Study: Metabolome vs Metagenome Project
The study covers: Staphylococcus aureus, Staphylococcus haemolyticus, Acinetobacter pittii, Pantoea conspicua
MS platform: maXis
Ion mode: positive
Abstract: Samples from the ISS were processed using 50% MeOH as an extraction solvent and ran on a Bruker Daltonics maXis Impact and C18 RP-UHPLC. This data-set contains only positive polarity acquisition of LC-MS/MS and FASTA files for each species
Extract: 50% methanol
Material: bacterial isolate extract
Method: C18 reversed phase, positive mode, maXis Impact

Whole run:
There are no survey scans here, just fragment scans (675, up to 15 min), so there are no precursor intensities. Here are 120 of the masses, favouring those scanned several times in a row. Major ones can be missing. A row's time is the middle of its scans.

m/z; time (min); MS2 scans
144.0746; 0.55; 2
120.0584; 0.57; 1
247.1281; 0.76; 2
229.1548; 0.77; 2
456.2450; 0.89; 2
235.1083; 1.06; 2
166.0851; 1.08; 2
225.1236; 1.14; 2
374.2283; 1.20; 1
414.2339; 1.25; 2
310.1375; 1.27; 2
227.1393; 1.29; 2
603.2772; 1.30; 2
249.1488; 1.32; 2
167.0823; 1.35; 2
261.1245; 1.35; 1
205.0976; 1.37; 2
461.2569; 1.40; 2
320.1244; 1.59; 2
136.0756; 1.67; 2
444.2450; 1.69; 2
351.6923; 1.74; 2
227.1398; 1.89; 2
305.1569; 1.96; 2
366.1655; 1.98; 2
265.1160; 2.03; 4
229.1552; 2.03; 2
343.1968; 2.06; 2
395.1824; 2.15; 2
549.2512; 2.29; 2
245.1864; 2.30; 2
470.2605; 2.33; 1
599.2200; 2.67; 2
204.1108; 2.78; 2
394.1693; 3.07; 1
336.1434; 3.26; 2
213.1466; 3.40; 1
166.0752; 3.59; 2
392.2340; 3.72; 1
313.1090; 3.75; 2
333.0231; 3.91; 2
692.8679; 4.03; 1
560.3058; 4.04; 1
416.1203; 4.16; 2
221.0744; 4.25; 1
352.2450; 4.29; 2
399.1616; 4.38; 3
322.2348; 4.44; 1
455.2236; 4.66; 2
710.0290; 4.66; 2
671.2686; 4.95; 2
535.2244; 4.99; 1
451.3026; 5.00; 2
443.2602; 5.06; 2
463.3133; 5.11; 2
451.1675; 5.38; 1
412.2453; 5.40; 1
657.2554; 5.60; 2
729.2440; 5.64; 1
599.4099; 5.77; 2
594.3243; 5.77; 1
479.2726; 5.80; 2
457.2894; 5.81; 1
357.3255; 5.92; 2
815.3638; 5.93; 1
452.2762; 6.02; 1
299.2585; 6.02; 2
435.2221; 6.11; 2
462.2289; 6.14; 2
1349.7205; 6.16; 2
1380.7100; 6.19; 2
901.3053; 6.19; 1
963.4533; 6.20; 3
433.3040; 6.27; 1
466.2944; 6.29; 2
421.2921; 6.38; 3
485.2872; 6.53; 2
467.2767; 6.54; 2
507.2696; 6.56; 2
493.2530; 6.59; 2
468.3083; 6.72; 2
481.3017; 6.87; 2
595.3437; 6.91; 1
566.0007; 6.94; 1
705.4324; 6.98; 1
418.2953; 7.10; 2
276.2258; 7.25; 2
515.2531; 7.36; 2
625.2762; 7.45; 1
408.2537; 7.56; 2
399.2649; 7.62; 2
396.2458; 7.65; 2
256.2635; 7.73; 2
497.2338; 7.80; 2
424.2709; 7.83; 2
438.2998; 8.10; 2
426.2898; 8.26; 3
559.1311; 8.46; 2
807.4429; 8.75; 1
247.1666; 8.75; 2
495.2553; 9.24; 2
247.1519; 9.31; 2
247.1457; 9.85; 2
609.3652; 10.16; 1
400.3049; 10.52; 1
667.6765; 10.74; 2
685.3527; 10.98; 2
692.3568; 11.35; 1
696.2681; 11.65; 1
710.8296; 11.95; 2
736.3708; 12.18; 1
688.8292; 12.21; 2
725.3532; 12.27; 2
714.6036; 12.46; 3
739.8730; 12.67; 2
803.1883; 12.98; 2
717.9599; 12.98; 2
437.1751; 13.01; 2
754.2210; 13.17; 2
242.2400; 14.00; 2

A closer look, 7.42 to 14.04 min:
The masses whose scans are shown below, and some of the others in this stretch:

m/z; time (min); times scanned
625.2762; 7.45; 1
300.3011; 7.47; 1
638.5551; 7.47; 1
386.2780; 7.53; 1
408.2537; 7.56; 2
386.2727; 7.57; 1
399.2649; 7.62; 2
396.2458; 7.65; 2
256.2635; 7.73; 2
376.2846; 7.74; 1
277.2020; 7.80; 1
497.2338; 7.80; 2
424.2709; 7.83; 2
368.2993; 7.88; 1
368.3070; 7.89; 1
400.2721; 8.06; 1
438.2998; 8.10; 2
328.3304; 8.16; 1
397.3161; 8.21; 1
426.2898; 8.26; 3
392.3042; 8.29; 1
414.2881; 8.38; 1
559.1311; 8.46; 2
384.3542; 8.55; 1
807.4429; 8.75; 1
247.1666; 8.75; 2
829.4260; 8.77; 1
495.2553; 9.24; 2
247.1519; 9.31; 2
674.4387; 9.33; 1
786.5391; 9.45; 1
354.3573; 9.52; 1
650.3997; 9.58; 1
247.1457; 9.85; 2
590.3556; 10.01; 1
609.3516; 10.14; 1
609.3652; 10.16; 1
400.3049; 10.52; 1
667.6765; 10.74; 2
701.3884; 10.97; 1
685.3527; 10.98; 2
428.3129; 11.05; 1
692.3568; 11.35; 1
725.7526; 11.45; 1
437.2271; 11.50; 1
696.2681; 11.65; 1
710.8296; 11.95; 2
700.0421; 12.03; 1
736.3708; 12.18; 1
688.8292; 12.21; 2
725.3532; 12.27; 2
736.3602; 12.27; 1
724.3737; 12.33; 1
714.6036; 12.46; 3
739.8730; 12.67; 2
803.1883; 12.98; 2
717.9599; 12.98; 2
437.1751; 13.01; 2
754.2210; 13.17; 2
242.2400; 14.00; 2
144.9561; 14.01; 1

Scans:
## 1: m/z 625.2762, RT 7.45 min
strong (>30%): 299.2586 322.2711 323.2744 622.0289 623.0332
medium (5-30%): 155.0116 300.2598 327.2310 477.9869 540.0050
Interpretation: Ion C24H51O14P2+, likely [M+H]+ of C24H50O14P2; structure open. Some main peaks are unassigned, so the spectrum may be mixed.

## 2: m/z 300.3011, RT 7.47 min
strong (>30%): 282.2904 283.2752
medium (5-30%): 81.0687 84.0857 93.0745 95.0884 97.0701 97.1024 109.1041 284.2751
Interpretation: Ion C17H38N3O+, likely [M+H]+ of C17H37N3O; structure open. Confidence 0.73.
Chance of each structure for C17H37N3O [M+H]+:
- 0.19 N-(1,3-diaminopropan-2-yl)tetradecanamide, CCCCCCCCCCCCCC(=O)NC(CN)CN
- 0.81 something else
Peak formulas, by exact mass:
- 283.2752: C17H35N2O+
- 282.2904: C17H36N3+
- 81.0687: C6H9+

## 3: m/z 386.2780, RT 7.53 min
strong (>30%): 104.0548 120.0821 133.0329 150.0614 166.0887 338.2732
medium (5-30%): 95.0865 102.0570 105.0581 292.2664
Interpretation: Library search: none. Formula: undetermined. Precursor loses CH4S to 338.2732.

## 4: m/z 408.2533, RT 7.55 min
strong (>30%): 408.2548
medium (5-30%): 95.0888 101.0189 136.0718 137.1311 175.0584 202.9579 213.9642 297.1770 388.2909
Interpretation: Best ion formula, uncertain: C21H39NNaO3S+. This ion alone may not settle the call.

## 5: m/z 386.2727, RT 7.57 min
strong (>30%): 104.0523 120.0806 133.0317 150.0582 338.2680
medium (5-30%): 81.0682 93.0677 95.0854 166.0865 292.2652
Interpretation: Likely the lipid FA 16:1 amide of methionine (C21H39NO3S, [M+H]+). Confidence 0.73.
Peak formulas, by exact mass:
- 338.2680: C20H36NO3+
- 166.0865: C9H12NO2+
- 150.0582: C5H12NO2S+
- 133.0317: C5H9O2S+
- 120.0806: C8H10N+
- 104.0523: C4H10NS+
- 95.0854: C7H11+

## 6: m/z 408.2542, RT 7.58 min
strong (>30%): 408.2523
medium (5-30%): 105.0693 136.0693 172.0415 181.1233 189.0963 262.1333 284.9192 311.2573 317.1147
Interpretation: Elutes with scan 5, and together they fit one molecule, C21H39NO3S, as [M+H]+ there and [M+Na]+ here. That would make the ion C21H39NNaO3S+.

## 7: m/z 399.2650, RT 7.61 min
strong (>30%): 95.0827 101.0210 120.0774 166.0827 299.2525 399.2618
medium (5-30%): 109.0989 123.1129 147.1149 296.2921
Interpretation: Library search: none. Formula: undetermined.

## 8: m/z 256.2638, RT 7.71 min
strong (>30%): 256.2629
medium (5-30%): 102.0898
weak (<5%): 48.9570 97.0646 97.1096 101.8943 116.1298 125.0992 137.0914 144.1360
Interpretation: Best ion formula, uncertain: C16H34NO+. A better scan would help confirm this.

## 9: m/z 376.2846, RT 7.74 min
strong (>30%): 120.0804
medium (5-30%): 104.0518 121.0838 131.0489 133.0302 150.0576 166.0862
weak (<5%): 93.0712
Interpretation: Ion C23H38NO3+, likely [M+H]+ of C23H37NO3; structure open. Confidence 0.97. Class: Carboxylic acids and derivatives.
Chance of each structure for C23H37NO3 [M+H]+:
- 0.34 N-Tetradecanoylphenylalanine, CCCCCCCCCCCCCC(=O)NC(Cc1ccccc1)C(=O)O
- 0.66 something else
Peak formulas, by exact mass:
- 166.0862: C9H12NO2+
- 131.0489: C9H7O+
- 120.0804: C8H10N+

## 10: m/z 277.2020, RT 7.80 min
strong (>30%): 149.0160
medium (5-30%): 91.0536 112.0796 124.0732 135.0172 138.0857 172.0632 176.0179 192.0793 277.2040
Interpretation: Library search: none. Formula: undetermined.

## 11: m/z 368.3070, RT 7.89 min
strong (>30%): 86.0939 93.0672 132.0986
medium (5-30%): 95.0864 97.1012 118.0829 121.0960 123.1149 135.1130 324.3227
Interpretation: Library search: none. Formula: undetermined. Low-mass fragments fit 121.0960 C4H13N2O2+, 97.1012 C7H13+.

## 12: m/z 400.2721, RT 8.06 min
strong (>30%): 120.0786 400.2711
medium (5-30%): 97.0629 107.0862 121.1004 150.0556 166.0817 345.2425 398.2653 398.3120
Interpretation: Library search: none. Formula: undetermined. Low-mass fragments fit 121.1004 C9H13+, 107.0862 C8H11+.

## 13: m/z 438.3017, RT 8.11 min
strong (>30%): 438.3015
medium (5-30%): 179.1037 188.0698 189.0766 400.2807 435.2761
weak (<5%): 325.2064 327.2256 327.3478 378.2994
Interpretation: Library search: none. Formula: undetermined.

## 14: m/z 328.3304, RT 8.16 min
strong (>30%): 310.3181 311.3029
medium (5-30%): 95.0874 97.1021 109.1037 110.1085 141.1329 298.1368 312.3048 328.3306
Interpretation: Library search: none. Formula: undetermined. Precursor loses NH3 to 311.3029, H2O to 310.3181.

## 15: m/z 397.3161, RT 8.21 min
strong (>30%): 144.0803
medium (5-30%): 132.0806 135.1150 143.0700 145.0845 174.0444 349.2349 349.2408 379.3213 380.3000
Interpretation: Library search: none. Formula: undetermined. Low-mass fragments fit 144.0803 C10H10N+, 132.0806 C9H10N+.

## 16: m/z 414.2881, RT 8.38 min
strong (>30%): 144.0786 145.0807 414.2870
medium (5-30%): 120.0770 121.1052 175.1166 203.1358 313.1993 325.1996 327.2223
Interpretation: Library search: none. Formula: undetermined.

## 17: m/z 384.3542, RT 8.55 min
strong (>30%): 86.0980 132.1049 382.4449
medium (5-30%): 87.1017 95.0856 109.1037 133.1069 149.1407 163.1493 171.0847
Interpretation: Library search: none. Formula: undetermined. Low-mass fragments fit 95.0856 C7H11+.

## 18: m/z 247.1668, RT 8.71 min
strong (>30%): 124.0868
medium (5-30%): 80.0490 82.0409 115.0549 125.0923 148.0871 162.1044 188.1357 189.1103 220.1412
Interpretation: Best ion formula, uncertain: C12H19N6+. A better scan would help confirm this. Confidence 0.84.
Peak formulas, by exact mass:
- 148.0871: C8H10N3+
- 124.0868: C6H10N3+
- 80.0490: C5H6N+

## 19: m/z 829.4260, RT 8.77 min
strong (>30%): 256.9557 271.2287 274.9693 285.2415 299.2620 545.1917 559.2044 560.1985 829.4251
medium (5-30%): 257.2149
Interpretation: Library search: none. Formula: undetermined.

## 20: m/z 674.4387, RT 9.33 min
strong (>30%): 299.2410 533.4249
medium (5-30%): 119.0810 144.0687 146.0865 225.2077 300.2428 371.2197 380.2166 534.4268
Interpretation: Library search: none. Formula: undetermined. Low-mass fragments fit 119.0810 C4H11N2O2+.

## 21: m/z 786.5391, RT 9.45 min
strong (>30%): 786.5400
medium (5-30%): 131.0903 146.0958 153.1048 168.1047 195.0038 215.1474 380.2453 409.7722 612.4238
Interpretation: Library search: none. Formula: undetermined. Low-mass fragments fit 146.0958 C10H12N+.

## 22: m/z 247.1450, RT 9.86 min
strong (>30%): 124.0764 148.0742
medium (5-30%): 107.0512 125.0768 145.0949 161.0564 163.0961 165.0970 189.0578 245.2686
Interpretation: Possibly a dimer of the ion at 124.0764. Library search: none. Formula: undetermined. Low-mass fragments fit 124.0764 C7H10NO+.

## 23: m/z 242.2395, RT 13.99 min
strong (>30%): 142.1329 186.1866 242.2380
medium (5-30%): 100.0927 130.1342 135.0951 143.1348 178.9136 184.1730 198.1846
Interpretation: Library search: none. Formula: undetermined.

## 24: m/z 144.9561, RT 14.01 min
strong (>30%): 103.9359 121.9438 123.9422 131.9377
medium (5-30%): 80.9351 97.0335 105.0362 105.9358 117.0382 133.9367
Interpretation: Likely inorganic or metal-containing ion. Confidence 0.65.

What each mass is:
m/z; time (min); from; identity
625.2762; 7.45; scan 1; probably C24H50O14P2 [M+H]+ (the spectrum may be mixed)
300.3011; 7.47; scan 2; probably C17H37N3O [M+H]+
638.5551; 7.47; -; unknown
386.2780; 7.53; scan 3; unknown
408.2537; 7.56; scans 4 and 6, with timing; probably [M+Na]+ of the molecule that gives 386.2727 (likely FA 16:1 amide of methionine)
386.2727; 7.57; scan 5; likely FA 16:1 amide of methionine, C21H39NO3S [M+H]+
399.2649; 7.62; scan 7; unknown
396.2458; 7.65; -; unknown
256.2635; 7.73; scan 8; tentatively C16H34NO+
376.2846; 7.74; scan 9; probably C23H37NO3 [M+H]+
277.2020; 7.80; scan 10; unknown
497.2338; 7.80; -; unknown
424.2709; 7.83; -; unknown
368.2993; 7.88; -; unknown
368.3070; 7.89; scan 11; unknown
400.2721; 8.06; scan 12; unknown
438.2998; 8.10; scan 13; unknown
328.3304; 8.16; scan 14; unknown
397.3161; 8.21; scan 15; unknown
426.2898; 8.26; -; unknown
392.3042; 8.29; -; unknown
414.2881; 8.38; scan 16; unknown
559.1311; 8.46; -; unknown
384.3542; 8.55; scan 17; unknown
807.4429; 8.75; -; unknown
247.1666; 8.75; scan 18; tentatively C12H19N6+
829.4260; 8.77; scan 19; unknown
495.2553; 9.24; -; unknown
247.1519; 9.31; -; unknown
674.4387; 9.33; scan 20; unknown
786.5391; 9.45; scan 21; unknown
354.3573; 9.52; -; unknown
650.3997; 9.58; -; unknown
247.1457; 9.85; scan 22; unknown
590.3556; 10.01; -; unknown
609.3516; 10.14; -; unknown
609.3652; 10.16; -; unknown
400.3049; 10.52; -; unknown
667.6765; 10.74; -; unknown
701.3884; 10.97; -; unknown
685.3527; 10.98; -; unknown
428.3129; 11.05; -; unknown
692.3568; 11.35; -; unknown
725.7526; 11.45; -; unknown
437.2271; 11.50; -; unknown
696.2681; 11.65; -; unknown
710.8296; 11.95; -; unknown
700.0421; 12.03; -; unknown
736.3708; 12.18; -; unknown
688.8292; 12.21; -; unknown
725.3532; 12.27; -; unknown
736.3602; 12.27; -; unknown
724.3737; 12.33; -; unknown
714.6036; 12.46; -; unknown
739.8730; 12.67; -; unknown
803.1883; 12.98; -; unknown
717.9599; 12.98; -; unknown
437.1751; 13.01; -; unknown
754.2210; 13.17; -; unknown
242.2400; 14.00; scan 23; unknown
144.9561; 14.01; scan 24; probably an inorganic or metal-containing ion

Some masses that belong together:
- At 7.57 min, 2 masses probably come from one molecule, likely FA 16:1 amide of methionine (C21H39NO3S): 386.2727 [M+H]+ and 408.2537 [M+Na]+.